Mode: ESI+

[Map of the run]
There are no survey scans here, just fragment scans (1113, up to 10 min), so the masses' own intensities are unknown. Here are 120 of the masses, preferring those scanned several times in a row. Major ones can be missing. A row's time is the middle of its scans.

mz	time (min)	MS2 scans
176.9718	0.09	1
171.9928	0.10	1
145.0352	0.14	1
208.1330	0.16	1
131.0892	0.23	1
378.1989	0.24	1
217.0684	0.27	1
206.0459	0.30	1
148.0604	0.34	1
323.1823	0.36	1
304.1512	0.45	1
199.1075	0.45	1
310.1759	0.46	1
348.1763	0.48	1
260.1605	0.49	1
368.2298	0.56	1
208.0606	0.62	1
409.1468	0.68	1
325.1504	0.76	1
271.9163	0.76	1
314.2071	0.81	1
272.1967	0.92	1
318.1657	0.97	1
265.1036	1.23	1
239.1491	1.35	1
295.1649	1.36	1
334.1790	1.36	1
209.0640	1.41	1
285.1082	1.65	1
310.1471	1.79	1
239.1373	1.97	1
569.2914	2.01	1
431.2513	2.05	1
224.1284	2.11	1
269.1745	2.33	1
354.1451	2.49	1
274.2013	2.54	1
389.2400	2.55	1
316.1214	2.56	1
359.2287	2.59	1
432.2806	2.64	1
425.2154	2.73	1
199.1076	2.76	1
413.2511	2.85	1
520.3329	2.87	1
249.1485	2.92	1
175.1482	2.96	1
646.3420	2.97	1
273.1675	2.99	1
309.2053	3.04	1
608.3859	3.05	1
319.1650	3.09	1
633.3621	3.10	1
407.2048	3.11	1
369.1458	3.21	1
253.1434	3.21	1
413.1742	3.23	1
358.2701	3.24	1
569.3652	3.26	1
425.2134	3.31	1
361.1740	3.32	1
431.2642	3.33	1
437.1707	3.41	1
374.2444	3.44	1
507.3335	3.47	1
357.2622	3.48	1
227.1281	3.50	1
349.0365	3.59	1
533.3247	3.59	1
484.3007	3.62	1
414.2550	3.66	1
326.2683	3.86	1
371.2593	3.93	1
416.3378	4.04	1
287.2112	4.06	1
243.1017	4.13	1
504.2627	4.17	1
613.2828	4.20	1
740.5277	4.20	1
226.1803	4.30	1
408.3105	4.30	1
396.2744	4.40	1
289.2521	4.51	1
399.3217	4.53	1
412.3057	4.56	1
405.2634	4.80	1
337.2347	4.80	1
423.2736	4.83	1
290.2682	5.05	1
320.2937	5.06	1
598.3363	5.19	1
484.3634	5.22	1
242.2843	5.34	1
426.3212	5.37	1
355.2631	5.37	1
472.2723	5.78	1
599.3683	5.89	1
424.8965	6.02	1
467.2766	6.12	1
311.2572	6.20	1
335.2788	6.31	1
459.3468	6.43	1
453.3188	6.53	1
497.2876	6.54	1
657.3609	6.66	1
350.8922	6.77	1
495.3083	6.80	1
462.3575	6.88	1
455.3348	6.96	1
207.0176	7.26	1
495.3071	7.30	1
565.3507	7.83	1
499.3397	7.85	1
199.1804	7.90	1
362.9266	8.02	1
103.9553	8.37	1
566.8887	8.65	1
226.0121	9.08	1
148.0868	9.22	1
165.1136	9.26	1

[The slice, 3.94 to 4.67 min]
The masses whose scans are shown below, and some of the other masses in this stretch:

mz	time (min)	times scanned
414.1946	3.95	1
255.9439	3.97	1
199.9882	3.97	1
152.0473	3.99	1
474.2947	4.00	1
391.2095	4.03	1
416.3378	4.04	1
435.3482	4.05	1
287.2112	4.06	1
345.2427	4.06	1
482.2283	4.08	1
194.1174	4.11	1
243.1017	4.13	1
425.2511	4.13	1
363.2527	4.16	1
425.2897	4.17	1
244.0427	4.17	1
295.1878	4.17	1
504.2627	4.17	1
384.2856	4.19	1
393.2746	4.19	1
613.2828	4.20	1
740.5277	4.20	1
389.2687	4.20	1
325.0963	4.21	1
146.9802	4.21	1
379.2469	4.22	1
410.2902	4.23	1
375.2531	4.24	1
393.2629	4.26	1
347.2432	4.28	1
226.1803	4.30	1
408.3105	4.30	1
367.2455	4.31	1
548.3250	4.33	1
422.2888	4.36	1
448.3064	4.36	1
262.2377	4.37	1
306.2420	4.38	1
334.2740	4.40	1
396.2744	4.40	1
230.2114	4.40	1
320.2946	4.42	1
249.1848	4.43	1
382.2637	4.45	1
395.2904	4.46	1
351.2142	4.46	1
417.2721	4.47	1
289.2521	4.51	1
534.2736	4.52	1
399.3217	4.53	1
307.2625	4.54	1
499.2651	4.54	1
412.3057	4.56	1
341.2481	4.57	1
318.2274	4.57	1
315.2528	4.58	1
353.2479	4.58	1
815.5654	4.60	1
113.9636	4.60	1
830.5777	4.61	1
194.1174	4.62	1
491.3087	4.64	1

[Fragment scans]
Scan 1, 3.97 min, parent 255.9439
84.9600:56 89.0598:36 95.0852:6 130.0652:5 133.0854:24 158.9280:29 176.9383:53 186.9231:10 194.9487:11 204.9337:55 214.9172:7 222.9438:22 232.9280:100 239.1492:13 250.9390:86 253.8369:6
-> Reads as inorganic or metal-containing ion.

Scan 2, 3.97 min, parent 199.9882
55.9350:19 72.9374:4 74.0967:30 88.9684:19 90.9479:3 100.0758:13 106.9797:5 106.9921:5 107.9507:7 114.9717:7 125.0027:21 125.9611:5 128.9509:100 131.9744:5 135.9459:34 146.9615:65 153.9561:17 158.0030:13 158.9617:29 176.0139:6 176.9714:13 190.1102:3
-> Reads as inorganic or metal-containing ion.

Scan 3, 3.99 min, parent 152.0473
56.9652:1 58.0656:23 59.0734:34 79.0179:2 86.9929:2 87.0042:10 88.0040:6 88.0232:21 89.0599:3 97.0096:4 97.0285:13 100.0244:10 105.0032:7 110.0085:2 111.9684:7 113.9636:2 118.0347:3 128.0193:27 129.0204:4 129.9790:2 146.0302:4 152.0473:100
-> Tentative composition C6H11KNO+. This ion alone may not settle the call.

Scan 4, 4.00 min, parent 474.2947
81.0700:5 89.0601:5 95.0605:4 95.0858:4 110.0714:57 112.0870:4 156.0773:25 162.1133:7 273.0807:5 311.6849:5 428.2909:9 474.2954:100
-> C24H41N3NaO5+; most likely C24H41N3O5 as [M+Na]+. No structure assigned. This ion alone may not settle the call.
Annotated peaks: 81.0700 C6H9+; 95.0605 C5H7N2+; 95.0858 C7H11+; 110.0714 C5H8N3+; 112.0870 C5H10N3+; 156.0773 C6H10N3O2+; 162.1133 C7H16NO3+; 474.2954 C24H41N3NaO5+ (precursor)

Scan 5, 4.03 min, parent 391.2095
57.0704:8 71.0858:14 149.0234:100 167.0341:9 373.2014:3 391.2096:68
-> C20H32NaO6+; most likely C20H32O6 as [M+Na]+. No structure assigned. This scan alone may not settle the call.
Annotated peaks: 57.0704 C4H9+; 71.0858 C5H11+; 149.0234 C8H5O3+; 167.0341 C8H7O4+; 391.2096 C20H32NaO6+ (precursor)

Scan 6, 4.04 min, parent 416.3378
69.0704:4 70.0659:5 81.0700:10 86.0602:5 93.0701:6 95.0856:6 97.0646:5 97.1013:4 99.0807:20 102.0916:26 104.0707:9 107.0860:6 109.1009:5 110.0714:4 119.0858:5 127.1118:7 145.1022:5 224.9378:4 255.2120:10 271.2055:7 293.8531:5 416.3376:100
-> Tentative composition C23H46NO5+. This scan alone may not settle the call.
Annotated peaks: 69.0704 C5H9+; 70.0659 C4H8N+; 81.0700 C6H9+; 86.0602 C4H8NO+; 93.0701 C7H9+; 95.0856 C7H11+; 97.0646 C6H9O+; 97.1013 C7H13+; 99.0807 C6H11O+; 102.0916 C5H12NO+; 104.0707 C4H10NO2+; 107.0860 C8H11+; 109.1009 C8H13+; 119.0858 C9H11+; 127.1118 C8H15O+; 145.1022 C11H13+; 416.3376 C23H46NO5+ (precursor)

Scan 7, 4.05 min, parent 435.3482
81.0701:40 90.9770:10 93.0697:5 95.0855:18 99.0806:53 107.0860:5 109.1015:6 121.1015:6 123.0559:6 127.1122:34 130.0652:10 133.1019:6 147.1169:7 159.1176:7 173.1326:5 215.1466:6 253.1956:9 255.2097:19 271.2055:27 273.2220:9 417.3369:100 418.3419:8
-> C27H47O4+; most likely C27H46O4 as [M+H]+. No structure assigned.
Annotated peaks: 81.0701 C6H9+; 93.0697 C7H9+; 95.0855 C7H11+; 99.0806 C6H11O+; 107.0860 C8H11+; 109.1015 C8H13+; 121.1015 C9H13+; 127.1122 C8H15O+; 133.1019 C10H13+; 147.1169 C11H15+; 159.1176 C12H15+; 173.1326 C13H17+; 273.2220 C19H29O+; 417.3369 C27H45O3+ (H2O lost)

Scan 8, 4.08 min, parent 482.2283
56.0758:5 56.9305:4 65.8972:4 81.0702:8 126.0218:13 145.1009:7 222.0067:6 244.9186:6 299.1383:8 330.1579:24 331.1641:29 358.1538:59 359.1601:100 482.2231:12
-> C26H32N3O6+; most likely C26H31N3O6 as [M+H]+. No structure assigned. This scan alone may not settle the call.
Annotated peaks: 81.0702 C6H9+; 145.1009 C11H13+; 299.1383 C17H19N2O3+; 330.1579 C18H22N2O4+•; 331.1641 C18H23N2O4+; 358.1538 C19H22N2O5+•; 359.1601 C19H23N2O5+

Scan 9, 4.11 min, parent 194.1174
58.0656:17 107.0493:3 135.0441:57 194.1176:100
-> [M]+ of C11H16NO2; best candidate, uncertain: (4-carboxyphenyl)methyl-trimethylazanium, C[N+](C)(C)Cc1ccc(C(=O)O)cc1.
Annotated peaks: 58.0656 C3H8N+; 107.0493 C7H7O+ (C4H9NO lost); 135.0441 C8H7O2+ (C3H9N lost); 194.1176 C11H16NO2+ (precursor)
Possible structures for C11H16NO2 [M]+ (probability): (4-carboxyphenyl)methyl-trimethylazanium, C[N+](C)(C)Cc1ccc(C(=O)O)cc1, p=0.58; (3-carboxyphenyl)methyl-trimethylazanium, C[N+](C)(C)Cc1cccc(C(=O)O)c1, p=0.06; something else, p=0.36

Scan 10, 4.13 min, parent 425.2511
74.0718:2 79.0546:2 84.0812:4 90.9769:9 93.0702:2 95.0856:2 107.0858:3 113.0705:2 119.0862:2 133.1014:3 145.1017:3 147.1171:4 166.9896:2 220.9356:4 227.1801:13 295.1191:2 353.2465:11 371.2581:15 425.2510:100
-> By mass alone: 147.1171 C11H15+, 145.1017 C11H13+, 133.1014 C10H13+, 119.0862 C9H11+, 113.0705 C5H9N2O+, 107.0858 C8H11+, 95.0856 C7H11+, 93.0702 C7H9+, 84.0812 C5H10N+, 79.0546 C6H7+, 74.0718 C2H8N3+.

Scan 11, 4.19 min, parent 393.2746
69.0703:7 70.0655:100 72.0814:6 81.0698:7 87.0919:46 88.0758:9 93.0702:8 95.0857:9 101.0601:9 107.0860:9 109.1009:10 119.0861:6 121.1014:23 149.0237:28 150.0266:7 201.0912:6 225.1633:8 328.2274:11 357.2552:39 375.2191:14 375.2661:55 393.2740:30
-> C22H37N2O4+; most likely C22H36N2O4 as [M+H]+. No structure assigned.
Annotated peaks: 69.0703 C5H9+; 70.0655 C4H8N+; 72.0814 C4H10N+; 81.0698 C6H9+; 87.0919 C4H11N2+; 88.0758 C4H10NO+; 93.0702 C7H9+; 95.0857 C7H11+; 101.0601 C5H9O2+; 107.0860 C8H11+; 109.1009 C8H13+; 119.0861 C9H11+; 121.1014 C9H13+; 149.0237 C8H5O3+; 201.0912 C13H13O2+; 328.2274 C21H30NO2+; 357.2552 C22H33N2O2+ (2 H2O lost); 375.2661 C22H35N2O3+ (H2O lost); 393.2740 C22H37N2O4+ (precursor)

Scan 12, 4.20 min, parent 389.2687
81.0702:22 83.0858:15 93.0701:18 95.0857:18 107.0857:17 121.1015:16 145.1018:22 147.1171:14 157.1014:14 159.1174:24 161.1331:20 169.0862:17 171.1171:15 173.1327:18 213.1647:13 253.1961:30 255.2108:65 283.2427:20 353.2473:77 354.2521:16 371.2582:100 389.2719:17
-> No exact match. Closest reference: Digitoxigenin, CC12CCC(O)CC1CCC1C2CCC2(C)C(C3=CC(=O)OC3)CCC12O ([M+H]+ 375.2530), shifted by +14.0157 (+CH2). (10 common, 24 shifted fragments) Likely C24H36O4, observed as [M+H]+. Treat the relationship as a lead only.
Annotated peaks: 81.0702 C6H9+; 93.0701 C7H9+; 95.0857 C7H11+; 107.0857 C8H11+; 121.1015 C9H13+; 145.1018 C11H13+; 147.1171 C11H15+; 157.1014 C12H13+; 159.1174 C12H15+; 161.1331 C12H17+; 171.1171 C13H15+; 173.1327 C13H17+; 213.1647 C16H21+; 353.2473 C24H33O2+ (2 H2O lost); 371.2582 C24H35O3+ (H2O lost); 389.2719 C24H37O4+ (precursor)

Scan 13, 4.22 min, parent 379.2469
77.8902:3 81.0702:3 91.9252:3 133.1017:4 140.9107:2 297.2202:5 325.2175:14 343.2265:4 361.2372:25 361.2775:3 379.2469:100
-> Tentative composition C22H35O5+.
Annotated peaks: 81.0702 C6H9+; 133.1017 C10H13+; 297.2202 C21H29O+; 325.2175 C22H29O2+ (3 H2O lost); 343.2265 C22H31O3+ (2 H2O lost); 361.2372 C22H33O4+ (H2O lost); 379.2469 C22H35O5+ (precursor)
Possible structures for C22H34O5 [M+H]+ (probability): 8-iso-16-cyclohexyl-tetranor Prostaglandin E2, O=C(O)CCCC=CCC1C(=O)CC(O)C1C=CC(O)CC1CCCCC1, p=0.27; CCCCCCC1C=CC(CCCCCCCC(=O)O)C2C(=O)OC(=O)C12, p=0.09; CC12CC(=O)C3C(CCC4CC(O)CCC43C)C1CCC2C(CO)=C(O)O, p=0.04; something else, p=0.60

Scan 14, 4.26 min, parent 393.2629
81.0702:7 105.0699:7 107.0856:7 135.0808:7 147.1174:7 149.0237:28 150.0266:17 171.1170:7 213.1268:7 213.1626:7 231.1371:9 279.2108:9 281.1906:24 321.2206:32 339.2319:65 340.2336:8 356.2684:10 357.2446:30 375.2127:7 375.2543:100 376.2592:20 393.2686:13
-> Composition C23H37O5+; not identified further.
Annotated peaks: 81.0702 C6H9+; 105.0699 C8H9+; 107.0856 C8H11+; 135.0808 C9H11O+; 147.1174 C11H15+; 149.0237 C8H5O3+; 171.1170 C13H15+; 213.1268 C15H17O+; 231.1371 C15H19O2+; 279.2108 C21H27+; 281.1906 C20H25O+; 321.2206 C23H29O+; 339.2319 C23H31O2+ (3 H2O lost); 375.2543 C23H35O4+ (H2O lost); 393.2686 C23H37O5+ (precursor)

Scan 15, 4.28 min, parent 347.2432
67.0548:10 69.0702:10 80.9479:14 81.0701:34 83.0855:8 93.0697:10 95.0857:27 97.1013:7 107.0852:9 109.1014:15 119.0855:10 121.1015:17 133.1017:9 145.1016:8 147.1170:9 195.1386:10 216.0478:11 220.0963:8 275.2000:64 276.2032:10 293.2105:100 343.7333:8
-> C18H35O6+; most likely C18H34O6 as [M+H]+. No structure assigned. Class: Fatty Acyls.
Annotated peaks: 67.0548 C5H7+; 69.0702 C5H9+; 81.0701 C6H9+; 83.0855 C6H11+; 93.0697 C7H9+; 95.0857 C7H11+; 97.1013 C7H13+; 107.0852 C8H11+; 109.1014 C8H13+; 119.0855 C9H11+; 121.1015 C9H13+; 133.1017 C10H13+; 145.1016 C11H13+; 147.1170 C11H15+; 275.2000 C18H27O2+; 293.2105 C18H29O3+ (3 H2O lost)

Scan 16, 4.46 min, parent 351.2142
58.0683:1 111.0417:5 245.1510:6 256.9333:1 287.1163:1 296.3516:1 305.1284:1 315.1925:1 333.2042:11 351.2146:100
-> C18H32NaO5+; most likely C18H32O5 as [M+Na]+. No structure assigned.
Annotated peaks: 111.0417 C4H8NaO2+; 245.1510 C14H22NaO2+; 333.2042 C18H30NaO4+ (H2O lost); 351.2146 C18H32NaO5+ (precursor)

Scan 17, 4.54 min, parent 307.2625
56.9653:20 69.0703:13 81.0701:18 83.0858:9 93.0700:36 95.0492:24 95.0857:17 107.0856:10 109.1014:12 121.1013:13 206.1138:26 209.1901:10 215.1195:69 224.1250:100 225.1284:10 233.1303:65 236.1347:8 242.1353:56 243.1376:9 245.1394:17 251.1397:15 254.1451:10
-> Tentative composition C20H35O2+. Some main peaks are unassigned, so the spectrum may be mixed.

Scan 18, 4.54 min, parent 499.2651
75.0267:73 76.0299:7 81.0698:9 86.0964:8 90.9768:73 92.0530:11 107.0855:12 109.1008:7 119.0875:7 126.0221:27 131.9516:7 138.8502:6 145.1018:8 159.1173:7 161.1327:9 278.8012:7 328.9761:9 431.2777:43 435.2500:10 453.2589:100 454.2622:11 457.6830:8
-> Tentative composition C27H40NaO7+. This scan alone may not settle the call.

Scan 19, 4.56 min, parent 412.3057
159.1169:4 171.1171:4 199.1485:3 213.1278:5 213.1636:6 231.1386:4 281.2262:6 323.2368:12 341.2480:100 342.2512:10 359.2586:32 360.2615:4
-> [M+NH4]+ of C23H38O5; best candidate, uncertain: Norcholic acid, CC(CC(=O)O)C1CCC2C3C(O)CC4CC(O)CCC4(C)C3CC(O)C12C.
Annotated peaks: 159.1169 C12H15+; 213.1278 C15H17O+; 213.1636 C16H21+; 281.2262 C21H29+; 323.2368 C23H31O+; 341.2480 C23H33O2+; 359.2586 C23H35O3+ (2 H2O + NH3 lost)
Possible structures for C23H38O5 [M+NH4]+ (probability): Norcholic acid, CC(CC(=O)O)C1CCC2C3C(O)CC4CC(O)CCC4(C)C3CC(O)C12C, p=0.53; CC(CCC(=O)O)C1CCC2C1C(O)CC1C2C(O)CC2CC(O)CCC21C, p=0.08; CC(CCC(=O)O)C1CCC2C3C(O)CC4CC(O)CCC4C3CC(O)C12C, p=0.05; Noravicholic acid, CC(CC(=O)O)C1C(O)CC2C3C(O)CC4CC(O)CCC4(C)C3CCC21C, p=0.04; CC(CCC(=O)O)C1C(O)CC2C1CCC1C2C(O)CC2CC(O)CCC21C, p=0.04; something else, p=0.26

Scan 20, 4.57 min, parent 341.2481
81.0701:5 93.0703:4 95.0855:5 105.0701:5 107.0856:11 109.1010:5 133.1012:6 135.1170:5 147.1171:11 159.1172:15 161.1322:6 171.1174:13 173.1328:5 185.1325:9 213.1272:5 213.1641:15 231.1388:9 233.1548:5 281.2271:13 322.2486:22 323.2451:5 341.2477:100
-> Composition C23H33O2+; not identified further.
Annotated peaks: 81.0701 C6H9+; 93.0703 C7H9+; 95.0855 C7H11+; 105.0701 C8H9+; 107.0856 C8H11+; 109.1010 C8H13+; 133.1012 C10H13+; 135.1170 C10H15+; 147.1171 C11H15+; 159.1172 C12H15+; 161.1322 C12H17+; 171.1174 C13H15+; 173.1328 C13H17+; 185.1325 C14H17+; 213.1272 C15H17O+; 213.1641 C16H21+; 231.1388 C15H19O2+; 233.1548 C15H21O2+; 281.2271 C21H29+ (C2H4O2 lost); 341.2477 C23H33O2+ (precursor)

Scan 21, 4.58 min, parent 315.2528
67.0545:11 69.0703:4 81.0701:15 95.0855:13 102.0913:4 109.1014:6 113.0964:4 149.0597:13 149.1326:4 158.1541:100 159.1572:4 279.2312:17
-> Composition C18H35O4+; not identified further. This ion alone may not settle the call. Some main peaks are unassigned, so the spectrum may be mixed.

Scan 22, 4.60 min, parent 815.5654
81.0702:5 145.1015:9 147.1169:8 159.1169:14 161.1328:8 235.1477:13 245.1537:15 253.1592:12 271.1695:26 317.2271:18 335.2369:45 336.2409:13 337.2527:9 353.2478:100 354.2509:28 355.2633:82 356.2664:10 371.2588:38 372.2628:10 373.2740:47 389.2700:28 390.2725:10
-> By mass alone: 161.1328 C12H17+, 159.1169 C12H15+, 147.1169 C11H15+, 145.1015 C11H13+.

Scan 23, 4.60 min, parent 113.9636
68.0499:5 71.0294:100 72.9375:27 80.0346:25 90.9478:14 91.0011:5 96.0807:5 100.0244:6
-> Reads as iron adduct ion (FeC2H4NO+). This scan alone may not settle the call.

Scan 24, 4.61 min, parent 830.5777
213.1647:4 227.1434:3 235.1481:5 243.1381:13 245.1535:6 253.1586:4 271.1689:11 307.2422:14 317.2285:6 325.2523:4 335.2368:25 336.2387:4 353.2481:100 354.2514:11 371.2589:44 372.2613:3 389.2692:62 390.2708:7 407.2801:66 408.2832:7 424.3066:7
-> [2M+NH4]+ of C24H38O5; probably 3-Dehydrocholic acid, CC(CCC(=O)O)C1CCC2C3C(O)CC4CC(=O)CCC4(C)C3CC(O)C12C or a near isomer. Class: Steroids and steroid derivatives. This ion alone may not settle the call.
Annotated peaks: 235.1481 C18H19+; 243.1381 C16H19O2+; 245.1535 C16H21O2+; 271.1689 C18H23O2+; 307.2422 C23H31+; 325.2523 C23H33O+; 335.2368 C24H31O+; 353.2481 C24H33O2+; 371.2589 C24H35O3+; 389.2692 C24H37O4+; 407.2801 C24H39O5+; 424.3066 C24H42NO5+

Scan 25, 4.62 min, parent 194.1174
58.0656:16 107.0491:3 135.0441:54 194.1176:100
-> [M]+ of C11H16NO2; best candidate, uncertain: (4-carboxyphenyl)methyl-trimethylazanium, C[N+](C)(C)Cc1ccc(C(=O)O)cc1.
Annotated peaks: 58.0656 C3H8N+; 107.0491 C7H7O+ (C4H9NO lost); 135.0441 C8H7O2+ (C3H9N lost); 194.1176 C11H16NO2+ (precursor)
Possible structures for C11H16NO2 [M]+ (probability): (4-carboxyphenyl)methyl-trimethylazanium, C[N+](C)(C)Cc1ccc(C(=O)O)cc1, p=0.58; (3-carboxyphenyl)methyl-trimethylazanium, C[N+](C)(C)Cc1cccc(C(=O)O)c1, p=0.06; something else, p=0.36

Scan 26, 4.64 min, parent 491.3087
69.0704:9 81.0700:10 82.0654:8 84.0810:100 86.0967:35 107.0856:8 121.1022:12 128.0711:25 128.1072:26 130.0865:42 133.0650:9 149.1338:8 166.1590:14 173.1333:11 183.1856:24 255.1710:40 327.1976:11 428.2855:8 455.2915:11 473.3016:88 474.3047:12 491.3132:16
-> Tentative composition C27H43N2O6+.
Annotated peaks: 69.0704 C5H9+; 81.0700 C6H9+; 82.0654 C5H8N+; 84.0810 C5H10N+; 86.0967 C5H12N+; 107.0856 C8H11+; 121.1022 C9H13+; 128.0711 C6H10NO2+; 128.1072 C7H14NO+; 130.0865 C6H12NO2+; 133.0650 C9H9O+; 166.1590 C11H20N+; 173.1333 C13H17+; 183.1856 C11H23N2+; 255.1710 C13H23N2O3+; 327.1976 C24H25N+•; 455.2915 C27H39N2O4+ (2 H2O lost); 473.3016 C27H41N2O5+ (H2O lost); 491.3132 C27H43N2O6+ (precursor)

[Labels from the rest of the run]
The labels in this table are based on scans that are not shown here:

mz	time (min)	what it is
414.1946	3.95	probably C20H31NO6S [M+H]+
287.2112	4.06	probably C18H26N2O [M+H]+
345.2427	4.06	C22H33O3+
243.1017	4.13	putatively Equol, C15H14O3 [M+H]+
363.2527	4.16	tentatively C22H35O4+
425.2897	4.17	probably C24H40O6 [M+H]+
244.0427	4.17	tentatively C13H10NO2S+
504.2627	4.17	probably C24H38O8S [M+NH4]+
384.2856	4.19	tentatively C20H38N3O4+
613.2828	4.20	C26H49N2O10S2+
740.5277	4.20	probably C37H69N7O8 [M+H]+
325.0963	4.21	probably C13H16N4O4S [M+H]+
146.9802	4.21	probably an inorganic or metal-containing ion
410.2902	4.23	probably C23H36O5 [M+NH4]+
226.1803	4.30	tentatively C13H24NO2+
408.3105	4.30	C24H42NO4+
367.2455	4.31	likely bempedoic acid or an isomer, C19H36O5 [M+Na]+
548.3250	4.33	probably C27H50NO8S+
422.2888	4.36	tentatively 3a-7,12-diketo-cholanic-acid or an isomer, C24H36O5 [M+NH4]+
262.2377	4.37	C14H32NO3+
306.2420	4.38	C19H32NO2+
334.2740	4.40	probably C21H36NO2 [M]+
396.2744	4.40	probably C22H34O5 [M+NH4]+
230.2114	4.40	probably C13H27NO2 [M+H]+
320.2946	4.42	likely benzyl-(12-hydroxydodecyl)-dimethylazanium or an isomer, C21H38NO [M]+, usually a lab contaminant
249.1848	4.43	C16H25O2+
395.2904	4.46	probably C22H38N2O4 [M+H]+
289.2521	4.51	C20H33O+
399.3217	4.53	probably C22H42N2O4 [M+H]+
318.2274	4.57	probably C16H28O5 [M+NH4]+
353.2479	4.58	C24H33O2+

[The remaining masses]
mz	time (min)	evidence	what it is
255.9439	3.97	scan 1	probably an inorganic or metal-containing ion
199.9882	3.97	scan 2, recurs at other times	probably an inorganic or metal-containing ion (perhaps background, or a peak's tail)
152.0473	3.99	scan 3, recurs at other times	tentatively C6H11KNO+ (perhaps background, or a peak's tail)
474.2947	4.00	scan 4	probably C24H41N3O5 [M+Na]+
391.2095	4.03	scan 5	probably C20H32O6 [M+Na]+
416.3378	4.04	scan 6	tentatively C23H46NO5+
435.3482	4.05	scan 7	probably C27H46O4 [M+H]+
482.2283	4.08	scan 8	probably C26H31N3O6 [M+H]+
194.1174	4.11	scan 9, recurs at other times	tentatively (4-carboxyphenyl)methyl-trimethylazanium, C11H16NO2 [M]+, usually a lab contaminant (perhaps background, or a peak's tail)
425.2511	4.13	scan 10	unassigned
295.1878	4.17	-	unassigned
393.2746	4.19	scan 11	probably C22H36N2O4 [M+H]+
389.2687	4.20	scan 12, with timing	probably [M+H-2H2O]+ of the molecule that gives 425.2897 (C24H40O6)
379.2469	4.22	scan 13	tentatively C22H35O5+
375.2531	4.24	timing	probably [M+H-H2O]+ of the molecule that gives 410.2902 (C23H36O5)
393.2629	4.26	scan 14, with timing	probably [M+H]+ of the molecule that gives 410.2902 (C23H36O5)
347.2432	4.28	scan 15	probably C18H34O6 [M+H]+
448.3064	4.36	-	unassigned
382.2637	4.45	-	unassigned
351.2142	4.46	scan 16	probably C18H32O5 [M+Na]+
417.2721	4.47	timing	probably [M+Na]+ of the molecule that gives 395.2904 (C22H38N2O4)
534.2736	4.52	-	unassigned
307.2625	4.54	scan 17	tentatively C20H35O2+ (the spectrum may be mixed)
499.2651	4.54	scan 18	tentatively C27H40NaO7+
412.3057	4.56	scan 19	tentatively Norcholic acid, C23H38O5 [M+NH4]+
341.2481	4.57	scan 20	C23H33O2+
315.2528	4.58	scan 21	probably C18H35O4+ (the spectrum may be mixed)
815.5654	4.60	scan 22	unassigned
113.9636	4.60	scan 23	probably an iron adduct ion
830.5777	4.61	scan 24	likely 3-Dehydrocholic acid or an isomer, C24H38O5 [2M+NH4]+
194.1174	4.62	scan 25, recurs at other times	tentatively (4-carboxyphenyl)methyl-trimethylazanium, C11H16NO2 [M]+, usually a lab contaminant (perhaps background, or a peak's tail)
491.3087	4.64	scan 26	tentatively C27H43N2O6+

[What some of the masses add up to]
- At 4.17 min, 2 masses probably come from one molecule, C24H40O6: 425.2897 [M+H]+ and 389.2687 [M+H-2H2O]+.
- At 4.23 min, 3 masses probably come from one molecule, C23H36O5: 410.2902 [M+NH4]+, 393.2629 [M+H]+ and 375.2531 [M+H-H2O]+.
- At 4.46 min, 2 masses probably come from one molecule, C22H38N2O4: 395.2904 [M+H]+ and 417.2721 [M+Na]+.